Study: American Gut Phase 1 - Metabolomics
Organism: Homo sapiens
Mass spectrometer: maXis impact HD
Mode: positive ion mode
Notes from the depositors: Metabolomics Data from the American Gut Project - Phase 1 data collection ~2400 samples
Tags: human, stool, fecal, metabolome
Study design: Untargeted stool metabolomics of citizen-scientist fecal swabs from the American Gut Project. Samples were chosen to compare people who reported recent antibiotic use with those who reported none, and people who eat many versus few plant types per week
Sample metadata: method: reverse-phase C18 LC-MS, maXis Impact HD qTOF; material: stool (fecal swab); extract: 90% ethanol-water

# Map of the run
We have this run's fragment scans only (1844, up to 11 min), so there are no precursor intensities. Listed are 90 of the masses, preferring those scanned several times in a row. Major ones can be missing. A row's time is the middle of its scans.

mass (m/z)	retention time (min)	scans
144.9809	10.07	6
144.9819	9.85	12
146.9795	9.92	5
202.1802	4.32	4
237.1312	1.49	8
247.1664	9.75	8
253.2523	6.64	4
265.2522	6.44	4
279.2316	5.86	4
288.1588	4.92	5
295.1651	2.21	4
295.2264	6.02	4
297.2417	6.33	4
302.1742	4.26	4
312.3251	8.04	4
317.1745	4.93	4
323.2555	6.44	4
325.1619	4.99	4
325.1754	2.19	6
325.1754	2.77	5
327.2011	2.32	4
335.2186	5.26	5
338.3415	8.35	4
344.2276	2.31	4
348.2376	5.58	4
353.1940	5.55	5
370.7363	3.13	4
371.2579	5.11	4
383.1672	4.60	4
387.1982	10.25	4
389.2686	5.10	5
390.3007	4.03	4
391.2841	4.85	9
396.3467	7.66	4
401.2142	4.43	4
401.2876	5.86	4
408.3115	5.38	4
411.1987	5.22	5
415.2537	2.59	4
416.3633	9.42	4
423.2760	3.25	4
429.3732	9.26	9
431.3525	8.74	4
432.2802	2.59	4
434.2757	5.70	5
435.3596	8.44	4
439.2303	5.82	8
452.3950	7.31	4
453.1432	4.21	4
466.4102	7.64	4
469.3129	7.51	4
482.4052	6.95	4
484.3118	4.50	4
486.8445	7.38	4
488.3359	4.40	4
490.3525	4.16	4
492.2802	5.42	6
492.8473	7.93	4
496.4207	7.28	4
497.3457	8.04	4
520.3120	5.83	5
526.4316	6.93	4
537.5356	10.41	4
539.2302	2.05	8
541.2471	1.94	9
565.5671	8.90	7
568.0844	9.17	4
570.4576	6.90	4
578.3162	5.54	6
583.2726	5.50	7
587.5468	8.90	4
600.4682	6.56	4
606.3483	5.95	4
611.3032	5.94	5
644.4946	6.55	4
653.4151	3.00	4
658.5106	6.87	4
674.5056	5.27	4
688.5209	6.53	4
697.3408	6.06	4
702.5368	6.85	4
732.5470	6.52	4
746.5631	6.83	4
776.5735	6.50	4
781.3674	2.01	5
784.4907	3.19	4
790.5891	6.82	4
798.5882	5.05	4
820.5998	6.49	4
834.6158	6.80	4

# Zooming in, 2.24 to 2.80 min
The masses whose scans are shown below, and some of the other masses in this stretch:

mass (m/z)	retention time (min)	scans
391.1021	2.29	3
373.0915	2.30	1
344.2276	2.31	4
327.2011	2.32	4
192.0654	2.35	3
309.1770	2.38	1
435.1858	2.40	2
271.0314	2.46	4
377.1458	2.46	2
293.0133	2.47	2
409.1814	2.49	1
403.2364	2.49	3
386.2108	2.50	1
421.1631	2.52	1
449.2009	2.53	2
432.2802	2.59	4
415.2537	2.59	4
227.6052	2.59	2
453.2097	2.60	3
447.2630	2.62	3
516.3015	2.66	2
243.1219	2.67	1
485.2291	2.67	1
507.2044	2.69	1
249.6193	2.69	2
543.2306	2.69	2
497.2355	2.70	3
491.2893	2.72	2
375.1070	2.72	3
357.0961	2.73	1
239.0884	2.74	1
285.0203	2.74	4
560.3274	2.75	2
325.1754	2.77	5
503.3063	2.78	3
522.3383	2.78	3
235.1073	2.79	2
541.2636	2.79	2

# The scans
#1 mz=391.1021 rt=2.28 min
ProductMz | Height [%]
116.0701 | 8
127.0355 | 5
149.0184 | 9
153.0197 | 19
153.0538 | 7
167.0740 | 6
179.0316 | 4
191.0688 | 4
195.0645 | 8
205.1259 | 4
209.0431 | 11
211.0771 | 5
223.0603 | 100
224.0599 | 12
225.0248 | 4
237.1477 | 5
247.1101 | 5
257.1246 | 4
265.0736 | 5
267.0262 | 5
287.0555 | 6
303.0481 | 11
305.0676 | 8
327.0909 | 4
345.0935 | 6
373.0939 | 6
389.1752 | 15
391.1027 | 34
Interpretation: Likely formula C19H18O9 ([M+H]+, ion C19H19O9+). (p = 0.72).
Fragment ions: 391.1027 C19H19O9+ (precursor); 303.0481 C15H11O7+; 223.0603 C11H11O5+; 209.0431 C10H9O5+; 195.0645 C10H11O4+; 191.0688 C11H11O3+; 153.0538 C8H9O3+

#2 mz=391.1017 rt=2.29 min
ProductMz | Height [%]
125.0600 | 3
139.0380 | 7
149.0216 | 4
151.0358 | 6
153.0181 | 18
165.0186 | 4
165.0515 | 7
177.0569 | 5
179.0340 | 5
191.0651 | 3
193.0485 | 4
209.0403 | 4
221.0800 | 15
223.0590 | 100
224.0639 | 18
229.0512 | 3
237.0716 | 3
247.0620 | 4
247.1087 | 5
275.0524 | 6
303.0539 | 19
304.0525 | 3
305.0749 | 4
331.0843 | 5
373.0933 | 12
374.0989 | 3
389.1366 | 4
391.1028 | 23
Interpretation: Likely formula C19H18O9 ([M+H]+, ion C19H19O9+). (p = 0.82).
Fragment ions: 391.1028 C19H19O9+ (precursor); 223.0590 C11H11O5+; 221.0800 C12H13O4+; 193.0485 C10H9O4+; 179.0340 C9H7O4+; 153.0181 C7H5O4+; 139.0380 C7H7O3+

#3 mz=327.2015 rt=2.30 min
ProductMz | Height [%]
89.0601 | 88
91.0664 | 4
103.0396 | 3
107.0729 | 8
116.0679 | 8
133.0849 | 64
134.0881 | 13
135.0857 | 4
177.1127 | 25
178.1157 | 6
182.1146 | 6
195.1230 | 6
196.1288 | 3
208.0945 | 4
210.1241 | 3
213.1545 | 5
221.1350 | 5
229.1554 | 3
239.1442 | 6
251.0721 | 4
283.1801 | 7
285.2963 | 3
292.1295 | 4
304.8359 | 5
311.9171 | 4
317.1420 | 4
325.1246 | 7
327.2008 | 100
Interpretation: heptaethylene glycol, OCCOCCOCCOCCOCCOCCOCCO; C14H30O8, [M+H]+. No standard was run. This scan alone may not settle the call. (p = 0.93).
Possible structures for C14H30O8 [M+H]+ (probability): heptaethylene glycol, OCCOCCOCCOCCOCCOCCOCCO: 93%; other: 7%
Fragment ions: 327.2008 C14H31O8+ (precursor); 195.1230 C8H19O5+ (piece *OCCOCCOCCOCCO); 89.0601 C4H9O2+ (piece *CCOCCO)

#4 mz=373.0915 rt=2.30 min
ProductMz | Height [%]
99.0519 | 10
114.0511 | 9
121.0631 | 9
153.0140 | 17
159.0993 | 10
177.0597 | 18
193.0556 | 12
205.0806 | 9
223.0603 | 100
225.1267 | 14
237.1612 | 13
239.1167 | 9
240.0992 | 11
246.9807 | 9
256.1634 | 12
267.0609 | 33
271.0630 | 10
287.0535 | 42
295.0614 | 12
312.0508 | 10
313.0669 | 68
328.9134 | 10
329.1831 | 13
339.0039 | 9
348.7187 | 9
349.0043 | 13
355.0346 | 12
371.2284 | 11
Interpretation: Ion formula probably C19H17O8+. Much of the strong signal is not assigned to this ion.

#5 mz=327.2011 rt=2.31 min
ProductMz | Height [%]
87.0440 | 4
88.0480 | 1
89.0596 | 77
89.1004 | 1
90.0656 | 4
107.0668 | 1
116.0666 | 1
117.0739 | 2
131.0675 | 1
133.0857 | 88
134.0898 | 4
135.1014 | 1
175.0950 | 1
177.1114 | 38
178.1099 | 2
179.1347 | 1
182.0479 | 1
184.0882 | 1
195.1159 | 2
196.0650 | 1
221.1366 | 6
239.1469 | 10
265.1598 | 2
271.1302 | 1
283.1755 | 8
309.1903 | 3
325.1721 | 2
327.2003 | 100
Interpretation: heptaethylene glycol, OCCOCCOCCOCCOCCOCCOCCO; C14H30O8, [M+H]+. No standard was run. (p = 0.96). Class: Organooxygen compounds.
Possible structures for C14H30O8 [M+H]+ (probability): heptaethylene glycol, OCCOCCOCCOCCOCCOCCOCCO: 96%; other: 4%
Fragment ions: 327.2003 C14H31O8+ (precursor); 283.1755 C12H27O7+; 89.0596 C4H9O2+ (piece *CCOCCO); 87.0440 C4H7O2+

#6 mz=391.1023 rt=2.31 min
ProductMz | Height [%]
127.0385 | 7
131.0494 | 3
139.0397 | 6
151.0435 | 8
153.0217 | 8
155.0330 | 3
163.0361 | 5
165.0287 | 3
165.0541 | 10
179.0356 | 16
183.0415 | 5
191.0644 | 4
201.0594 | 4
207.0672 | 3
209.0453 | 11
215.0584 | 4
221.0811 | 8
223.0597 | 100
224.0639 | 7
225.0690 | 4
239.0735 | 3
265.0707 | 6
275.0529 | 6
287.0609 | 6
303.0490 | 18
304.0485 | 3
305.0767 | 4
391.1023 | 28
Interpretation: Ion formula probably C19H19O9+. (p = 0.83).
Fragment ions: 391.1023 C19H19O9+ (precursor); 303.0490 C15H11O7+; 265.0707 C13H13O6+; 223.0597 C11H11O5+; 221.0811 C12H13O4+; 165.0541 C9H9O3+; 127.0385 C6H7O3+

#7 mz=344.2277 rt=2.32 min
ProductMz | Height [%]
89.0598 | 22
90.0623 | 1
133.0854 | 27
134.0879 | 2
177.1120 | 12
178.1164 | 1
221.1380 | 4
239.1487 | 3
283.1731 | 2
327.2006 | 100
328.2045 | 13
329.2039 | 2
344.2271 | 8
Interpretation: Comes out with scan 3, and together they fit one molecule, C14H30O8, as [M+H]+ there and [M+NH4]+ here. heptaethylene glycol, OCCOCCOCCOCCOCCOCCOCCO; C14H30O8, [M+NH4]+. No standard was run. (p = 0.97). Class: Organooxygen compounds.
Possible structures for C14H30O8 [M+NH4]+ (probability): heptaethylene glycol, OCCOCCOCCOCCOCCOCCOCCO: 97%; other: 3%
Fragment ions: 344.2271 C14H34NO8+ (precursor); 327.2006 C14H31O8+; 89.0598 C4H9O2+ (piece *CCOCCO)

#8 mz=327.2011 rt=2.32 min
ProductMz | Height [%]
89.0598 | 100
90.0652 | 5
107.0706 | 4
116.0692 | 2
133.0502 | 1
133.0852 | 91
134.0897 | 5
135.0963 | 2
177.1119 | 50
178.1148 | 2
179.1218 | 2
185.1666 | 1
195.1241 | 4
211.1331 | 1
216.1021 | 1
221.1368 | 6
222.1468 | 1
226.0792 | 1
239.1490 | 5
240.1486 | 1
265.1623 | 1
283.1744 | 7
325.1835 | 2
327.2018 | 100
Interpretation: The ion is C14H31O8+. (p = 1.00). Class: Organooxygen compounds.
Fragment ions: 327.2018 C14H31O8+ (precursor); 283.1744 C12H27O7+; 239.1490 C10H23O6+; 221.1368 C10H21O5+; 89.0598 C4H9O2+

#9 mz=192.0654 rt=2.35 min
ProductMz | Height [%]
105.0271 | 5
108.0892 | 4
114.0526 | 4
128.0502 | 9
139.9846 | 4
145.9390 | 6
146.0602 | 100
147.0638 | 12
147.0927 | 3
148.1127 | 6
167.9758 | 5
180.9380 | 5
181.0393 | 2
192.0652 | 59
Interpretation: Likely formula C10H9NO3 ([M+H]+, ion C10H10NO3+). This scan alone may not settle the call. (p = 0.81).
Possible structures for C10H9NO3 [M+H]+ (probability): 5-hydroxyindole-3-acetic acid, O=C(O)Cc1c[nH]c2ccc(O)cc12: 27%; other: 73%
Fragment ions: 192.0652 C10H10NO3+ (precursor); 146.0602 C9H8NO+

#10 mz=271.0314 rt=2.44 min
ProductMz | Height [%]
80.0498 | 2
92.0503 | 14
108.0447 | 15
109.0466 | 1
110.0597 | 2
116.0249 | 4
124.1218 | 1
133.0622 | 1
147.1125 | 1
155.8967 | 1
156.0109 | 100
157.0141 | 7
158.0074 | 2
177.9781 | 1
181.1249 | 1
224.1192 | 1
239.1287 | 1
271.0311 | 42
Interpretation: Level 2: sulfamethizole | C9H10N4O2S2 | [M+H]+ | Cc1nnc(NS(=O)(=O)c2ccc(N)cc2)s1. Compound class: Benzenoids / Benzene and substituted derivatives.
Fragment ions: 271.0311 C9H11N4O2S2+ (precursor); 156.0109 C6H6NO2S+ (piece *S(=O)(=O)c1ccc(N)cc1); 108.0447 C6H6NO+

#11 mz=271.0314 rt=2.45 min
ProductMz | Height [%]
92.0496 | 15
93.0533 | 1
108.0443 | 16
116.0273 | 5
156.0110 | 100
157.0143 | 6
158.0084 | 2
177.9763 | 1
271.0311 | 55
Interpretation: Neutral formula C9H10N4O2S2 ([M+H]+); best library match sulfamethizole, SMILES Cc1nnc(NS(=O)(=O)c2ccc(N)cc2)s1. Compound class: Benzenoids / Benzene and substituted derivatives.
Fragment ions: 271.0311 C9H11N4O2S2+ (precursor); 158.0084 C6H8NS2+; 156.0110 C6H6NO2S+ (piece *S(=O)(=O)c1ccc(N)cc1); 116.0273 C3H6N3S+; 108.0443 C6H6NO+; 92.0496 C6H6N+ (piece *c1ccc(N)cc1)

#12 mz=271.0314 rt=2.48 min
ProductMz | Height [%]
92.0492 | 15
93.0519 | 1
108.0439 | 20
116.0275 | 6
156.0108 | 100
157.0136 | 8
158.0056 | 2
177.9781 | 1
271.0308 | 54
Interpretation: [M+H]+, C9H10N4O2S2, Cc1nnc(NS(=O)(=O)c2ccc(N)cc2)s1, sulfamethizole [level 2]. (Benzenoids / Benzene and substituted derivatives).
Fragment ions: 271.0308 C9H11N4O2S2+ (precursor); 156.0108 C6H6NO2S+ (piece *S(=O)(=O)c1ccc(N)cc1); 116.0275 C3H6N3S+; 108.0439 C6H6NO+; 92.0492 C6H6N+ (piece *c1ccc(N)cc1)

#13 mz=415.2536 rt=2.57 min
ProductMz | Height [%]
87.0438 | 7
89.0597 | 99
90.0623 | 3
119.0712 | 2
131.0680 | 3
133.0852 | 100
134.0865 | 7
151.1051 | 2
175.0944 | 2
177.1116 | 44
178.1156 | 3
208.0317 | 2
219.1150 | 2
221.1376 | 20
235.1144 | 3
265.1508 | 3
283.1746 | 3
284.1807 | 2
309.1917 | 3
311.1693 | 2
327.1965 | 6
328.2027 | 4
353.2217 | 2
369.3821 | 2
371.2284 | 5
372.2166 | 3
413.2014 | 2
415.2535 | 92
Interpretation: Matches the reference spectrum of Nonaethylene glycol. Formula C18H38O10, ion [M+H]+, structure OCCOCCOCCOCCOCCOCCOCCOCCOCCO. Compound class: Organic oxygen compounds > Organooxygen compounds.
Fragment ions: 415.2535 C18H39O10+ (precursor); 283.1746 C12H27O7+ (piece *OCCOCCOCCOCCOCCOCCO); 221.1376 C10H21O5+ (piece *CCOCCOCCOCCOCCO); 89.0597 C4H9O2+ (piece *CCOCCO); 87.0438 C4H7O2+

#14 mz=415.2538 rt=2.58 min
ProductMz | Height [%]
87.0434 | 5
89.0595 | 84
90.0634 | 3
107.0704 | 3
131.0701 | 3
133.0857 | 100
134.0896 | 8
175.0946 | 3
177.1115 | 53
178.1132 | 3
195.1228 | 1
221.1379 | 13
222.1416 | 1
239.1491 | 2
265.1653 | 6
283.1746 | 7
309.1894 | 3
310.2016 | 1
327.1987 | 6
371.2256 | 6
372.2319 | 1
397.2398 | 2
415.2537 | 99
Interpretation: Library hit: Nonaethylene glycol; C18H38O10; [M+H]+; C(COCCOCCO)OCCOCCOCCOCCOCCOCCO. Belongs to Organic oxygen compounds / Organooxygen compounds.
Fragment ions: 415.2537 C18H39O10+ (precursor); 371.2256 C16H35O9+; 309.1894 C14H29O7+ (piece *CCOCCOCCOCCOCCOCCOCCO); 283.1746 C12H27O7+ (piece *OCCOCCOCCOCCOCCOCCO); 239.1491 C10H23O6+ (piece *OCCOCCOCCOCCOCCO); 221.1379 C10H21O5+ (piece *CCOCCOCCOCCOCCO); 195.1228 C8H19O5+ (piece *OCCOCCOCCOCCO); 131.0701 C6H11O3+; 107.0704 C4H11O3+ (piece *OCCOCCO); 89.0595 C4H9O2+ (piece *CCOCCO); 87.0434 C4H7O2+

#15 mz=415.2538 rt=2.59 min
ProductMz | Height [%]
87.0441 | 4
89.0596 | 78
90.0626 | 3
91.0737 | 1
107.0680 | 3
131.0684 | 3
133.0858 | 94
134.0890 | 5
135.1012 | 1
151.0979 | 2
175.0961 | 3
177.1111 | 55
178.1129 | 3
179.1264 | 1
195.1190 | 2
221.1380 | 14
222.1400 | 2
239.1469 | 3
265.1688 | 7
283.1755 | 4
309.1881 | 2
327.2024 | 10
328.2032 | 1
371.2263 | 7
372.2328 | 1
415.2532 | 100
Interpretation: Nonaethylene glycol, C18H38O10, [M+H]+, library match (level 2). SMILES OCCOCCOCCOCCOCCOCCOCCOCCOCCO. Compound class: Organic oxygen compounds > Organooxygen compounds.
Fragment ions: 415.2532 C18H39O10+ (precursor); 371.2263 C16H35O9+; 283.1755 C12H27O7+ (piece *OCCOCCOCCOCCOCCOCCO); 221.1380 C10H21O5+ (piece *CCOCCOCCOCCOCCO); 175.0961 C8H15O4+; 89.0596 C4H9O2+ (piece *CCOCCO); 87.0441 C4H7O2+

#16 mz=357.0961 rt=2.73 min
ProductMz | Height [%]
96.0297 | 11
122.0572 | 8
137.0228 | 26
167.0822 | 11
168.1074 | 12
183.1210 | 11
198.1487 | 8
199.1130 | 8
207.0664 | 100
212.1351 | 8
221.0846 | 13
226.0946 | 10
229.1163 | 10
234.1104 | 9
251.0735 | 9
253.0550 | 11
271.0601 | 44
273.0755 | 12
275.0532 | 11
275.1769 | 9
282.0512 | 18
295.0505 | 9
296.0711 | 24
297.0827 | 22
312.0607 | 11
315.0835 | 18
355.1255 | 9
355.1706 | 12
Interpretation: Ion formula probably C19H17O7+.

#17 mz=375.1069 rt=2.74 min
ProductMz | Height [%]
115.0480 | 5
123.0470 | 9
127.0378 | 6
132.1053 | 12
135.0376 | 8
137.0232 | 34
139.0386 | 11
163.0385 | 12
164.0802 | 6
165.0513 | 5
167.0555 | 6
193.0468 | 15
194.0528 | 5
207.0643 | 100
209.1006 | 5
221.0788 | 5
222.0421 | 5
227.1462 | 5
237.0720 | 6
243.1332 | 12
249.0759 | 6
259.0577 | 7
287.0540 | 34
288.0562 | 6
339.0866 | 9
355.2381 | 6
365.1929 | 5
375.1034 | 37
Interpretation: The ion is C19H19O8+. (p = 0.94).
Possible structures for C19H18O8 [M+H]+ (probability): COc1cc(O)c2c(c1)OC1C(O)Oc3cc(OC)c(OC)cc3C1C2=O: 8%; 6-Deoxyclitoracetal, COc1cc(O)c2c(c1)OC1COc3cc(OC)c(OC)cc3C1(O)C2=O: 6%; COc1cc(O)c(C=O)c(OC2COc3cc(OC)c(OC)cc3C2=O)c1: 5%; other: 81%
Fragment ions: 375.1034 C19H19O8+ (precursor); 339.0866 C19H15O6+; 287.0540 C15H11O6+; 249.0759 C13H13O5+; 207.0643 C11H11O4+; 167.0555 C5H11O6+; 163.0385 C9H7O3+; 139.0386 C7H7O3+; 137.0232 C7H5O3+; 127.0378 C6H7O3+

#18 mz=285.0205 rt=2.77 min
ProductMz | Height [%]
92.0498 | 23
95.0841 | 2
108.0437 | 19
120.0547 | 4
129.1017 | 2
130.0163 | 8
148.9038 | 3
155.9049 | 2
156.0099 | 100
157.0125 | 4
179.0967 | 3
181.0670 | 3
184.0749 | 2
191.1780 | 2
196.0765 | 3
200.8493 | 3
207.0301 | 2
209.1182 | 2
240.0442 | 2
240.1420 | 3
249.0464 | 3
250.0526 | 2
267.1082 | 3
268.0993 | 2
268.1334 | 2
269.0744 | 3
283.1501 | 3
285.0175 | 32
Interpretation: Tentatively Sulfachloropyridazine, Nc1ccc(S(=O)(=O)Nc2ccc(Cl)nn2)cc1 (C10H9ClN4O2S, [M+H]+). (p = 0.69). Class: Benzene and substituted derivatives. This scan alone may not settle the call.
Possible structures for C10H9ClN4O2S [M+H]+ (probability): Sulfachloropyridazine, Nc1ccc(S(=O)(=O)Nc2ccc(Cl)nn2)cc1: 69%; Sulfaclozine, Nc1ccc(S(=O)(=O)Nc2cncc(Cl)n2)cc1: 15%; sulfachlorpyrazine, Nc1ccc(S(=O)(=O)Nc2cnc(Cl)cn2)cc1: 4%; other: 12%
Fragment ions: 285.0175 C10H10ClN4O2S+ (precursor); 156.0099 C4H4N4OS+•; 130.0163 C4H5ClN3+; 120.0547 C6H6N3+; 108.0437 C6H6NO+; 92.0498 C6H6N+

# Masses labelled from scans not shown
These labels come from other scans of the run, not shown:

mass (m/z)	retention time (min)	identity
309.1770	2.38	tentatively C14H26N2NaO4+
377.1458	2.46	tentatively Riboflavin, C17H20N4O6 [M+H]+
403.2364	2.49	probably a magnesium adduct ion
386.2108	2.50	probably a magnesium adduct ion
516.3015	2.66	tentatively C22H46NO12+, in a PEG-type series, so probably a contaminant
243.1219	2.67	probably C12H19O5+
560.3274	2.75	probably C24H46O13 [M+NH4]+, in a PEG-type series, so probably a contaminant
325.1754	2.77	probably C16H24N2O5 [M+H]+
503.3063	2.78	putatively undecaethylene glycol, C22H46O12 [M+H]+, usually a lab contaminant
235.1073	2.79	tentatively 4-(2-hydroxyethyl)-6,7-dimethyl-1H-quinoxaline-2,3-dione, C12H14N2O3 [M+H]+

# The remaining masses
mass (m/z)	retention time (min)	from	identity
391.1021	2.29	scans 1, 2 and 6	probably C19H18O9 [M+H]+
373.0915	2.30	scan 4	tentatively C19H17O8+ (the spectrum may be mixed)
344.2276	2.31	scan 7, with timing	probably [M+NH4]+ of the molecule that gives 327.2011 (likely heptaethylene glycol), usually a lab contaminant
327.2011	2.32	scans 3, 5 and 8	likely heptaethylene glycol, C14H30O8 [M+H]+, usually a lab contaminant
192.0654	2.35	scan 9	probably C10H9NO3 [M+H]+
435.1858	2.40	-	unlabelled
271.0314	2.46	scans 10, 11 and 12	putatively sulfamethizole, C9H10N4O2S2 [M+H]+, often an added standard
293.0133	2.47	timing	probably [M+Na]+ of the molecule that gives 271.0314 (putatively sulfamethizole), often an added standard
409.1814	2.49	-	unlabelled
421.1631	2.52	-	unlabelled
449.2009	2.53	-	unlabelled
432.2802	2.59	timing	probably [M+NH4]+ of the molecule that gives 415.2537 (putatively Nonaethylene glycol), usually a lab contaminant
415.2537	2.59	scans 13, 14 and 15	putatively Nonaethylene glycol, C18H38O10 [M+H]+, usually a lab contaminant
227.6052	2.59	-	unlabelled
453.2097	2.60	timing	probably [M+K]+ of the molecule that gives 415.2537 (putatively Nonaethylene glycol), usually a lab contaminant
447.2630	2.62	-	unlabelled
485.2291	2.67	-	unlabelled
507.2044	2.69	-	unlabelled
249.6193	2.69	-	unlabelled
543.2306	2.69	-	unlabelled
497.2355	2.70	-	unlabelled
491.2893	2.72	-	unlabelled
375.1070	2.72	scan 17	C19H19O8+
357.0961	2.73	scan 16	tentatively C19H17O7+
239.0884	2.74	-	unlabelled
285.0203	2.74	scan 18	tentatively Sulfachloropyridazine, C10H9ClN4O2S [M+H]+, often an added standard
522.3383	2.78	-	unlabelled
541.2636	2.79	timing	probably [M+K]+ of the molecule that gives 503.3063 (putatively undecaethylene glycol), usually a lab contaminant

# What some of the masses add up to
- At 2.32 min, 2 masses probably come from one molecule, likely heptaethylene glycol (C14H30O8), usually a lab contaminant: 327.2011 [M+H]+ and 344.2276 [M+NH4]+.
- At 2.46 min, 2 masses probably come from one molecule, putatively sulfamethizole (C9H10N4O2S2), often an added standard: 271.0314 [M+H]+ and 293.0133 [M+Na]+.
- At 2.59 min, 3 masses probably come from one molecule, putatively Nonaethylene glycol (C18H38O10), usually a lab contaminant: 415.2537 [M+H]+, 432.2802 [M+NH4]+ and 453.2097 [M+K]+.
- At 2.78 min, 2 masses probably come from one molecule, putatively undecaethylene glycol (C22H46O12), usually a lab contaminant: 503.3063 [M+H]+ and 541.2636 [M+K]+.